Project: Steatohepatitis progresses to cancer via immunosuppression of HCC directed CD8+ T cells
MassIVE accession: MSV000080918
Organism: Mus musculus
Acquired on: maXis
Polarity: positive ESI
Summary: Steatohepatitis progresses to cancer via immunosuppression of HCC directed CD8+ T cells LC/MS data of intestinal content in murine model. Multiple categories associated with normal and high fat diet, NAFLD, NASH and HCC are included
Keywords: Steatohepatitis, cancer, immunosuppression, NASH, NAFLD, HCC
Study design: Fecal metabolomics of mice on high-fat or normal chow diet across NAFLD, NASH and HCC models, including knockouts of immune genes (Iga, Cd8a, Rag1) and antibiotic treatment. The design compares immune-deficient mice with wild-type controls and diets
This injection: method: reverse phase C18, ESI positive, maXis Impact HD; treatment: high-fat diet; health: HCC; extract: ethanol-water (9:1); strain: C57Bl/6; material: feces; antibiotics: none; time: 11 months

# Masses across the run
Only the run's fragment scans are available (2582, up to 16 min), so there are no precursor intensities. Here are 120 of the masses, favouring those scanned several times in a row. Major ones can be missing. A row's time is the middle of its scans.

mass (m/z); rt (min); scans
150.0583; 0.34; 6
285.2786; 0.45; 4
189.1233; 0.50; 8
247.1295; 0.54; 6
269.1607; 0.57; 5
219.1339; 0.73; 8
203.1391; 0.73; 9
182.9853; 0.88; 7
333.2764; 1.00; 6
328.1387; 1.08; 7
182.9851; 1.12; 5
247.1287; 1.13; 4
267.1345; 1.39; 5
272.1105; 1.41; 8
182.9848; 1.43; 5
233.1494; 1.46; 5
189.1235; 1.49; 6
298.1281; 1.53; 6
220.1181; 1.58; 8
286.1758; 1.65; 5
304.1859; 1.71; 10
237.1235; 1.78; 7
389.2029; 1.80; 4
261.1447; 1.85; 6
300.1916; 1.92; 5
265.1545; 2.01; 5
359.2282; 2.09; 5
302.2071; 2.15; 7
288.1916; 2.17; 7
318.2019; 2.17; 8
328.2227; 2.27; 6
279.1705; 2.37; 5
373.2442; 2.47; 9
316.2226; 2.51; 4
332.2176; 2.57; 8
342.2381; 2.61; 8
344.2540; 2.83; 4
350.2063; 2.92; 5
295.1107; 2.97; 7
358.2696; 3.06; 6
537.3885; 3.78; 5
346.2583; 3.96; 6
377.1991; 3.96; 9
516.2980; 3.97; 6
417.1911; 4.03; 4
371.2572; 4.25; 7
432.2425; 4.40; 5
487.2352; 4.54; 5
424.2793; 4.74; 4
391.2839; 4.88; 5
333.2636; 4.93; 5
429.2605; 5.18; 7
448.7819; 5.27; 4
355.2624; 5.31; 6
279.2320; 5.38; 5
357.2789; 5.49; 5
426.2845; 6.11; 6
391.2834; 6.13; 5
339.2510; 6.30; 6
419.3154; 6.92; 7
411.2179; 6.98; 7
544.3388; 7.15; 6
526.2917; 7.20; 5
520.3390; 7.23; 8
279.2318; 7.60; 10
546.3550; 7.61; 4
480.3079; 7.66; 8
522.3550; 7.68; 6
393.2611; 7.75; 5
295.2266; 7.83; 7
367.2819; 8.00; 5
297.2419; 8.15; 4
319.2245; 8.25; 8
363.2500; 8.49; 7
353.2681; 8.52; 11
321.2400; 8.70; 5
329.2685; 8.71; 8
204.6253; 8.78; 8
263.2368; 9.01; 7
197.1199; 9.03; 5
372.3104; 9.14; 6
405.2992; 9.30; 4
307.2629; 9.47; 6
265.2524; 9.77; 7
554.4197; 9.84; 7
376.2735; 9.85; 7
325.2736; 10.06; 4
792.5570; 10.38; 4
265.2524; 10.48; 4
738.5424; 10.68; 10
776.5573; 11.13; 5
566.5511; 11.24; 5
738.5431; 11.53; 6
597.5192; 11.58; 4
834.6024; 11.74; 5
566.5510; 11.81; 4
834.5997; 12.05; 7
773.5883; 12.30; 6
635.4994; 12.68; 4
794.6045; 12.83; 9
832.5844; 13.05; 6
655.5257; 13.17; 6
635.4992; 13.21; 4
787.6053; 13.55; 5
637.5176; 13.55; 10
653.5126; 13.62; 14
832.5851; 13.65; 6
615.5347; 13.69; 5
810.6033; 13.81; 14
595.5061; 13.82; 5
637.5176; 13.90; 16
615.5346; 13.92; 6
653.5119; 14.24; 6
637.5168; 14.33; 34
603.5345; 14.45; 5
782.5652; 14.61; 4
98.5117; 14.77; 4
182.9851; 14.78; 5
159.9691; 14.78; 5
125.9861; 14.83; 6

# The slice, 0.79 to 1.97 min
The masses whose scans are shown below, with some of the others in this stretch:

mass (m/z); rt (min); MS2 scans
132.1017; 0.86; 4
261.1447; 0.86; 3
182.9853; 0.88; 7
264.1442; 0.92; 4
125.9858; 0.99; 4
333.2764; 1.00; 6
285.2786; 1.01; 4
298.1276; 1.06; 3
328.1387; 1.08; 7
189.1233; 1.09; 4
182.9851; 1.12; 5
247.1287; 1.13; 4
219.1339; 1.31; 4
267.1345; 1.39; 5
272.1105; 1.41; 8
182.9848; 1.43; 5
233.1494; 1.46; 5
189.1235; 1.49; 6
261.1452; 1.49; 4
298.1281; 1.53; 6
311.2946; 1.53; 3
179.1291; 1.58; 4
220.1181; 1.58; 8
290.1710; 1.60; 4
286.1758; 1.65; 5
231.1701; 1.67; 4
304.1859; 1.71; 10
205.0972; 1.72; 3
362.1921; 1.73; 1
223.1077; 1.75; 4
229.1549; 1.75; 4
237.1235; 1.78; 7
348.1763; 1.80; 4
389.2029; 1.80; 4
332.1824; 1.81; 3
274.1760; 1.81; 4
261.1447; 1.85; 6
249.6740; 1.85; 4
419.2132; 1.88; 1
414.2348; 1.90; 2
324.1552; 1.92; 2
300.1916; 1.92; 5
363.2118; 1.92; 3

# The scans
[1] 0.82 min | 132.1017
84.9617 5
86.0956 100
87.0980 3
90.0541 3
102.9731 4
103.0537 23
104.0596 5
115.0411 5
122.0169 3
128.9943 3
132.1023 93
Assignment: Tentatively Leucine, CC(C)CC(N)C(=O)O or a related isomer (C6H13NO2, [M+H]+).
Assigned peaks:
  132.1023 precursor
  86.0956 C5H12N+ loss of CH2O2
Structure candidates for C6H13NO2 [M+H]+, most likely first:
  30% Leucine, CC(C)CC(N)C(=O)O
  5% Isoleucine, CCC(C)C(N)C(=O)O
  65% something else

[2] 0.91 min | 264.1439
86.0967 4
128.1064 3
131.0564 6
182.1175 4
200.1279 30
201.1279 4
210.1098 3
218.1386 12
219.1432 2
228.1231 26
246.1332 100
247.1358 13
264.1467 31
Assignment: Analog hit: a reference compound | CC(C)CC(NC(C=O)C(O)C(O)C(O)CO)C(=O)O | [M+H]+ | delta -30.0106 | -CH2O. That gives C11H21NO6 ([M+H]+). Treat the relationship as a lead only.
Assigned peaks:
  264.1467 precursor
  246.1332 C11H20NO5+ loss of H2O
  228.1231 C11H18NO4+ loss of 2 H2O
  218.1386 C10H20NO4+ loss of CH2O2
  200.1279 C10H18NO3+ loss of CH2O2 + H2O
  182.1175 C10H16NO2+
  128.1064 C7H14NO+
  86.0967 C5H12N+

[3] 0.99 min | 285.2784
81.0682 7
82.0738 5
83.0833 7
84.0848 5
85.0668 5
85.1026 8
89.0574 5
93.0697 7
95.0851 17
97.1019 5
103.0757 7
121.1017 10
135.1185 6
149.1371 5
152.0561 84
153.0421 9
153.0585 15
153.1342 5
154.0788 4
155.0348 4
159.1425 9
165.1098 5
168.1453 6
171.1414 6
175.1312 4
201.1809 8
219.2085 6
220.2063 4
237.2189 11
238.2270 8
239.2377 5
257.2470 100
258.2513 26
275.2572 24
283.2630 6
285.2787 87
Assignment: Tentatively ethyl hexadecanoate, CCCCCCCCCCCCCCCC(=O)OCC or a related isomer (C18H36O2, [M+H]+).

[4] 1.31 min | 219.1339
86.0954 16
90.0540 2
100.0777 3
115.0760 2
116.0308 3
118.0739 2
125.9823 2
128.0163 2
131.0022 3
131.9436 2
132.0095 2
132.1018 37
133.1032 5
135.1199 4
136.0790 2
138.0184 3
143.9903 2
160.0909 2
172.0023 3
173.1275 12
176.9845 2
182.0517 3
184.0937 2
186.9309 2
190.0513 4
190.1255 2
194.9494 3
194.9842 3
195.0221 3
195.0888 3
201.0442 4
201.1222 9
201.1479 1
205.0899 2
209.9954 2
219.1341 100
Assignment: Ion C9H19N2O4+, likely [M+H]+ of C9H18N2O4; structure open.
Assigned peaks:
  219.1341 precursor
  201.1222 C9H17N2O3+ loss of H2O
  173.1275 C8H17N2O2+ loss of CH2O2
  132.1018 C6H14NO2+ loss of C3H5NO2
  115.0760 C6H11O2+
  90.0540 C3H8NO2+
  86.0954 C5H12N+
Structure candidates for C9H18N2O4 [M+H]+, most likely first:
  35% Serylleucine, CC(C)CC(NC(=O)C(N)CO)C(=O)O
  7% CC(C)CC(NC(=O)C(O)CN)C(=O)O
  58% something else

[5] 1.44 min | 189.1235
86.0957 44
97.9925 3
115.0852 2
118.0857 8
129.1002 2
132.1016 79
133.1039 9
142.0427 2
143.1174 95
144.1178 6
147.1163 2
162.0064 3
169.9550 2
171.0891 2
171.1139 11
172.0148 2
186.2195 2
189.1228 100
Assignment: Ion C8H17N2O3+, likely [M+H]+ of C8H16N2O3; structure open.
Assigned peaks:
  189.1228 precursor
  143.1174 C7H15N2O+ loss of CH2O2
  132.1016 C6H14NO2+ loss of C2H3NO
  118.0857 C5H12NO2+ loss of C3H5NO
  86.0957 C5H12N+
Structure candidates for C8H16N2O3 [M+H]+, most likely first:
  17% Gly-Ile, CCC(C)C(NC(=O)CN)C(=O)O
  83% something else

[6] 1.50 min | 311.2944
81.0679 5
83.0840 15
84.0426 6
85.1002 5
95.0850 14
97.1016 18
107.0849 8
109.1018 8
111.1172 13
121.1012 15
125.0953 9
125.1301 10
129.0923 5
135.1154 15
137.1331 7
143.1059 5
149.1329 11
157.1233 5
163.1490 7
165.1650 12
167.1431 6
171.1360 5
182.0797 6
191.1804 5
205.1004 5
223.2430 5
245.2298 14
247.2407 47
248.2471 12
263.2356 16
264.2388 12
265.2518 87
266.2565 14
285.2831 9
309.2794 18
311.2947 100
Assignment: Ion C20H39O2+, likely [M+H]+ of C20H38O2; structure open.
Assigned peaks:
  311.2947 precursor
  265.2518 C18H33O+ loss of C2H6O
  263.2356 C18H31O+
  167.1431 C11H19O+
  149.1329 C11H17+
  143.1059 C8H15O2+
  137.1331 C10H17+
  125.0953 C8H13O+
  121.1012 C9H13+
  111.1172 C8H15+
  109.1018 C8H13+
  107.0849 C8H11+
  97.1016 C7H13+
  95.0850 C7H11+
  85.1002 C6H13+

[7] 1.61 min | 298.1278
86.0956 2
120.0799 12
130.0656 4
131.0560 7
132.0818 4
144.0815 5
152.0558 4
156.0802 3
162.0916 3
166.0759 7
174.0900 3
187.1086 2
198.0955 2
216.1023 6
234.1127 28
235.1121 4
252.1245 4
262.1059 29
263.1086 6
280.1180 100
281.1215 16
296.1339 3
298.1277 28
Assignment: Ion C14H20NO6+, likely [M+H]+ of C14H19NO6; structure open.
Assigned peaks:
  298.1277 precursor
  280.1180 C14H18NO5+ loss of H2O
  234.1127 C13H16NO3+ loss of CH2O2 + H2O
  216.1023 C13H14NO2+
  152.0558 C4H10NO5+
  144.0815 C10H10N+
  120.0799 C8H10N+
Structure candidates for C14H19NO6 [M+H]+, most likely first:
  24% O=C(O)C(Cc1ccccc1)NCC1(O)OCC(O)C1O
  19% O=C(O)C(Cc1ccccc1)NCC(=O)C(O)C(O)CO
  57% something else

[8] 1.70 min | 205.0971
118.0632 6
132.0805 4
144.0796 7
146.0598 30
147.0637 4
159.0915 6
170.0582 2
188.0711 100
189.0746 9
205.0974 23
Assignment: Tryptophan, C11H12N2O2, [M+H]+, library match (level 2). SMILES NC(Cc1c[nH]c2ccccc12)C(=O)O Ambiguous: O=C(O)CNCc1c[nH]c2ccccc12 fits too.
Assigned peaks:
  205.0974 precursor
  188.0711 C11H10NO2+ loss of NH3
  159.0915 C10H11N2+ loss of CH2O2
  146.0598 C9H8NO+ loss of C2H5NO
  132.0805 C9H10N+ loss of C2H3NO2

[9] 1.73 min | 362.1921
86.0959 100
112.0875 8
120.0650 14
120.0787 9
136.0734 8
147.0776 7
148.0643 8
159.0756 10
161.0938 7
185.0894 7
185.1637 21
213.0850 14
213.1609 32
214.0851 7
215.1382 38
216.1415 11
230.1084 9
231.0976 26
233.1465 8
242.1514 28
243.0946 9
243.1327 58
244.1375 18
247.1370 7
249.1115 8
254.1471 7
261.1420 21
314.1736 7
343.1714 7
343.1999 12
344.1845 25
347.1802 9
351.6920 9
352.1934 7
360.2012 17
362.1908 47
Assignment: Ion C15H28N3O7+, likely [M+H]+ of C15H27N3O7; structure open.
Assigned peaks:
  362.1908 precursor
  249.1115 C14H17O4+
  231.0976 C9H15N2O5+
  215.1382 C10H19N2O3+
  214.0851 C13H12NO2+
  185.1637 C10H21N2O+
  159.0756 C6H11N2O3+
  120.0650 C4H10NO3+
  112.0875 C5H10N3+
  86.0959 C5H12N+

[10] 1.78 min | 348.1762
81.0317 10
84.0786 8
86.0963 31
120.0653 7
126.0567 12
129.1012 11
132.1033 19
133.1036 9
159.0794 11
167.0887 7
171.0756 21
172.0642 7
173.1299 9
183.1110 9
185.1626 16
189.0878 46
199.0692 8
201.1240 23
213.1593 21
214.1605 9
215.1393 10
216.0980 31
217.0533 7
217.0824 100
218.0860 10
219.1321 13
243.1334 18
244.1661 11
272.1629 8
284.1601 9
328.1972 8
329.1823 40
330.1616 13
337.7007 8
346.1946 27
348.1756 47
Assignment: Ion C14H26N3O7+, likely [M+H]+ of C14H25N3O7; structure open.
Assigned peaks:
  348.1756 precursor
  284.1601 C13H22N3O4+ loss of CH2O2 + H2O
  244.1661 C11H22N3O3+
  243.1334 C11H19N2O4+
  217.0824 C8H13N2O5+
  216.0980 C8H14N3O4+
  215.1393 C10H19N2O3+
  213.1593 C11H21N2O2+
  201.1240 C9H17N2O3+
  171.0756 C7H11N2O3+
  129.1012 C6H13N2O+
  120.0653 C4H10NO3+
  86.0963 C5H12N+

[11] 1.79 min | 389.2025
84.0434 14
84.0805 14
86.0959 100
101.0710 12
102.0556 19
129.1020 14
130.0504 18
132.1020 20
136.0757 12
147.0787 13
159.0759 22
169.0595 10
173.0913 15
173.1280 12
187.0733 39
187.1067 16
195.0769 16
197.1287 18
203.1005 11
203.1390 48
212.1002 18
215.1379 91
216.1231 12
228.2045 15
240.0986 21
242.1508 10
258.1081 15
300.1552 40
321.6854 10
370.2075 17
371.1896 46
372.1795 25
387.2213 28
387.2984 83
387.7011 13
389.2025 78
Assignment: Ion C16H29N4O7+, likely [M+H]+ of C16H28N4O7; structure open.
Assigned peaks:
  389.2025 precursor
  300.1552 C13H22N3O5+ loss of C3H7NO2
  258.1081 C10H16N3O5+
  216.1231 C10H18NO4+
  215.1379 C10H19N2O3+
  203.1390 C9H19N2O3+
  197.1287 C10H17N2O2+
  195.0769 C9H11N2O3+
  187.1067 C8H15N2O3+
  187.0733 C10H9N3O+•
  173.1280 C8H17N2O2+
  173.0913 C7H13N2O3+
  159.0759 C6H11N2O3+
  147.0787 C8H9N3+•
  136.0757 C8H10NO+
  132.1020 C6H14NO2+
  130.0504 C5H8NO3+
  129.1020 C6H13N2O+
  102.0556 C4H8NO2+
  101.0710 C4H9N2O+
  86.0959 C5H12N+
  84.0805 C5H10N+
  84.0434 C4H6NO+

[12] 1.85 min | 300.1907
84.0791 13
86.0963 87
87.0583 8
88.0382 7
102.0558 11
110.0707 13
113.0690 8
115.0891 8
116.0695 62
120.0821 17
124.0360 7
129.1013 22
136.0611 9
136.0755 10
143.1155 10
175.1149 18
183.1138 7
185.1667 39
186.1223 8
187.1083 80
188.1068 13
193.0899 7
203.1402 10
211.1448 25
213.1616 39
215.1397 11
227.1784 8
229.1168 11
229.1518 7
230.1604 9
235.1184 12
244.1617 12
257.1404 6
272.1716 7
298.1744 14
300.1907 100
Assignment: Best ion formula, uncertain: C14H26N3O4+. This scan alone may not settle the call.
Assigned peaks:
  300.1907 precursor
  215.1397 C10H19N2O3+ loss of C4H7NO
  211.1448 C11H19N2O2+ loss of C3H7NO2
  188.1068 C12H14NO+
  187.1083 C8H15N2O3+
  136.0755 C8H10NO+
  136.0611 C4H10NO4+
  129.1013 C6H13N2O+
  116.0695 C5H10NO2+
  110.0707 C5H8N3+
  102.0558 C4H8NO2+
  86.0963 C5H12N+
Structure candidates for C14H25N3O4 [M+H]+, most likely first:
  14% Leu-Ala-Pro, CC(C)CC(N)C(=O)NC(C)C(=O)N1CCCC1C(=O)O
  4% Ile-Pro-Ala, CCC(C)C(N)C(=O)N1CCCC1C(=O)NC(C)C(=O)O
  4% Ile-Ala-Pro, CCC(C)C(N)C(=O)NC(C)C(=O)N1CCCC1C(=O)O
  4% Leu-Pro-Ala, CC(C)CC(N)C(=O)N1CCCC1C(=O)NC(C)C(=O)O
  74% something else

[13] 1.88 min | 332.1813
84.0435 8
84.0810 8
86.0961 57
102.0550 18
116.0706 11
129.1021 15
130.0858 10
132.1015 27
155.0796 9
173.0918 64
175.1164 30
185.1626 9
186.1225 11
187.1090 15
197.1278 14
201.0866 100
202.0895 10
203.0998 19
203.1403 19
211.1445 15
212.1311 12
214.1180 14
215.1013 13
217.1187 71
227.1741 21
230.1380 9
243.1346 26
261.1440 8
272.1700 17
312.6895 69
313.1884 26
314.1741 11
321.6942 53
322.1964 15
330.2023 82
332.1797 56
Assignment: Ion C14H26N3O6+, likely [M+H]+ of C14H25N3O6; structure open.
Assigned peaks:
  332.1797 precursor
  261.1440 C11H21N2O5+ loss of C3H5NO
  243.1346 C11H19N2O4+ loss of C3H7NO2
  230.1380 C11H20NO4+
  217.1187 C9H17N2O4+
  214.1180 C9H16N3O3+
  211.1445 C11H19N2O2+
  201.0866 C8H13N2O4+
  197.1278 C10H17N2O2+
  173.0918 C7H13N2O3+
  132.1015 C6H14NO2+
  130.0858 C6H12NO2+
  129.1021 C6H13N2O+
  116.0706 C5H10NO2+
  102.0550 C4H8NO2+
  86.0961 C5H12N+
  84.0810 C5H10N+
  84.0435 C4H6NO+
Structure candidates for C14H25N3O6 [M+H]+, most likely first:
  7% Glu-Ala-Leu, CC(C)CC(NC(=O)C(C)NC(=O)C(N)CCC(=O)O)C(=O)O
  4% Glu-Ala-Ile, CCC(C)C(NC(=O)C(C)NC(=O)C(N)CCC(=O)O)C(=O)O
  89% something else

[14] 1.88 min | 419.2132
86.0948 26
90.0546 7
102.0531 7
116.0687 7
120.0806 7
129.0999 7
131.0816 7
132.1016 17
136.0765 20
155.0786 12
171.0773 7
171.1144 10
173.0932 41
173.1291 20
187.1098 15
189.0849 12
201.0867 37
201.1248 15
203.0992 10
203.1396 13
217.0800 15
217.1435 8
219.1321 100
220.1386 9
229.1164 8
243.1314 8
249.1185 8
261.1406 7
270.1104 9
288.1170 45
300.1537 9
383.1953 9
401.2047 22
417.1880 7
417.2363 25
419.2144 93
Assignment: Best ion formula, uncertain: C17H31N4O8+. This scan alone may not settle the call.

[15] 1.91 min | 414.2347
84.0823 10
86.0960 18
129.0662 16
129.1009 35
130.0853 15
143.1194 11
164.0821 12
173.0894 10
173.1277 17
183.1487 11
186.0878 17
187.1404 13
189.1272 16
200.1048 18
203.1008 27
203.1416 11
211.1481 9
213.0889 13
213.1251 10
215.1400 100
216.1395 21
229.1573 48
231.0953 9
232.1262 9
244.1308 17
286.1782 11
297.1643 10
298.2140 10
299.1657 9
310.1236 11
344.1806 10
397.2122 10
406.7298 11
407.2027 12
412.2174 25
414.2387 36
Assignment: Ion C18H32N5O6+, likely [M+H]+ of C18H31N5O6; structure open. This scan alone may not settle the call.
Assigned peaks:
  414.2387 precursor
  344.1806 C15H26N3O6+ loss of C3H6N2
  229.1573 C14H19N3+•
  213.1251 C13H15N3+•
  213.0889 C12H11N3O+•
  203.1416 C12H17N3+•
  189.1272 C13H17O+
  186.0878 C7H12N3O3+
  183.1487 C10H19N2O+
  173.1277 C8H17N2O2+
  164.0821 C8H10N3O+
  130.0853 C6H12NO2+
  129.0662 C5H9N2O2+
  86.0960 C5H12N+

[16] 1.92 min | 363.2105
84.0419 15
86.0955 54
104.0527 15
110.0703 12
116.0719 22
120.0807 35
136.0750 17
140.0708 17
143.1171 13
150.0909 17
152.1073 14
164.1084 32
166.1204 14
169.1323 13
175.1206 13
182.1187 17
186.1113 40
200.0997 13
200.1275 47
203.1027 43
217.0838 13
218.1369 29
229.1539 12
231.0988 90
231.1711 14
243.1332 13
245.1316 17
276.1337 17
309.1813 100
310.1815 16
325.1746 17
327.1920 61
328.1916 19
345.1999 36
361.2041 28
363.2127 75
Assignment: Best ion formula, uncertain: C16H31N2O7+. This scan alone may not settle the call.
Assigned peaks:
  363.2127 precursor
  327.1920 C16H27N2O5+ loss of 2 H2O
  309.1813 C16H25N2O4+ loss of 3 H2O
  243.1332 C11H19N2O4+
  231.1711 C11H23N2O3+
  229.1539 C11H21N2O3+
  203.1027 C8H15N2O4+
  200.1275 C10H18NO3+
  186.1113 C9H16NO3+
  152.1073 C9H14NO+
  150.0909 C9H12NO+
  143.1171 C7H15N2O+
  140.0708 C7H10NO2+
  136.0750 C8H10NO+
  120.0807 C8H10N+
  86.0955 C5H12N+

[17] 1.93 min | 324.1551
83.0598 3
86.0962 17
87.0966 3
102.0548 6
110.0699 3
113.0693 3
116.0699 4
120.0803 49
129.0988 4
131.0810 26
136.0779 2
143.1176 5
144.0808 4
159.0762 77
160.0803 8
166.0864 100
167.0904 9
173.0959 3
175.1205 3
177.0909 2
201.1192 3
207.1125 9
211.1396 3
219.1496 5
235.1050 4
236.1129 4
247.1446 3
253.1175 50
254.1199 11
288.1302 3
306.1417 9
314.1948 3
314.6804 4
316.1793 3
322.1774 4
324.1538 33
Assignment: Likely Ala-Ser-Phe, CC(N)C(=O)NC(CO)C(=O)NC(Cc1ccccc1)C(=O)O or a close isomer (C15H21N3O5, [M+H]+).
Assigned peaks:
  324.1538 precursor
  253.1175 C12H17N2O4+ loss of C3H5NO
  219.1496 C13H19N2O+
  207.1125 C11H15N2O2+
  166.0864 C9H12NO2+
  159.0762 C6H11N2O3+
  144.0808 C10H10N+
  143.1176 C7H15N2O+
  131.0810 C5H11N2O2+
  120.0803 C8H10N+
  116.0699 C5H10NO2+
  102.0548 C4H8NO2+
  86.0962 C5H12N+

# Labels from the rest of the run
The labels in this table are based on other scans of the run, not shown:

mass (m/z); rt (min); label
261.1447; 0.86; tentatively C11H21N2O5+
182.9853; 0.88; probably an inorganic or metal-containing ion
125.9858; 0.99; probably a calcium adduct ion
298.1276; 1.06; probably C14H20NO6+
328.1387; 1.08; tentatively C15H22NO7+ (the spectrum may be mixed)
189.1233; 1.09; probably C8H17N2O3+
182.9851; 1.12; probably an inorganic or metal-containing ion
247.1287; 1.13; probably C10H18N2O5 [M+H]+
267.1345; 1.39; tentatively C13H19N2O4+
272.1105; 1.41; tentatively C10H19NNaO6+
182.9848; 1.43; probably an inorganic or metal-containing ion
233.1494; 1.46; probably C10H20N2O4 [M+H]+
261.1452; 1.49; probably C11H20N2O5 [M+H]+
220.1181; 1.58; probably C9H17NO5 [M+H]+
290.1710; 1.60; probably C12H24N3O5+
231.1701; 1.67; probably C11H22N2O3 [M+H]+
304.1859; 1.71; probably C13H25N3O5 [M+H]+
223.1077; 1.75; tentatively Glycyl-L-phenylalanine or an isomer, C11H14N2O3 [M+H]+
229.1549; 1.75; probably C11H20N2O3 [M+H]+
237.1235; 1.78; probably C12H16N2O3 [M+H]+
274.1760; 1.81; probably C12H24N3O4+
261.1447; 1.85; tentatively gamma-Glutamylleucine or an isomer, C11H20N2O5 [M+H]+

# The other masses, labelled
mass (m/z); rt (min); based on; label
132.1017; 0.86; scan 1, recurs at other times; tentatively Leucine or an isomer, C6H13NO2 [M+H]+ (perhaps background, or a peak's tail)
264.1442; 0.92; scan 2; probably C11H21NO6 [M+H]+
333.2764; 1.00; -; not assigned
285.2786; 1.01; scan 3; tentatively ethyl hexadecanoate or an isomer, C18H36O2 [M+H]+
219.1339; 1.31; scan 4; probably C9H18N2O4 [M+H]+
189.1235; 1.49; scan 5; probably C8H16N2O3 [M+H]+
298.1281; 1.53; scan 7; probably C14H19NO6 [M+H]+
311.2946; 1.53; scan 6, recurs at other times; probably C20H38O2 [M+H]+ (perhaps background, or a peak's tail)
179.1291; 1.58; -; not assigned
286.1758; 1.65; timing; probably [M+H-H2O]+ of the molecule that gives 304.1859 (C13H25N3O5)
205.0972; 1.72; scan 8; putatively Tryptophan or an isomer, C11H12N2O2 [M+H]+
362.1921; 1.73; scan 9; probably C15H27N3O7 [M+H]+
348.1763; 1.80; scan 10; probably C14H25N3O7 [M+H]+
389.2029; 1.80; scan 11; probably C16H28N4O7 [M+H]+
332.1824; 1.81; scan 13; probably C14H25N3O6 [M+H]+
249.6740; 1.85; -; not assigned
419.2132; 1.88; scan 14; tentatively C17H31N4O8+
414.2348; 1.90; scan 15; probably C18H31N5O6 [M+H]+
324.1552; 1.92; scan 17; likely Ala-Ser-Phe or an isomer, C15H21N3O5 [M+H]+
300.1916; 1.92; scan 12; tentatively C14H26N3O4+
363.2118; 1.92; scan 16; tentatively C16H31N2O7+

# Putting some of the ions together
- At 1.71 min, 2 masses probably come from one molecule, C13H25N3O5: 304.1859 [M+H]+ and 286.1758 [M+H-H2O]+.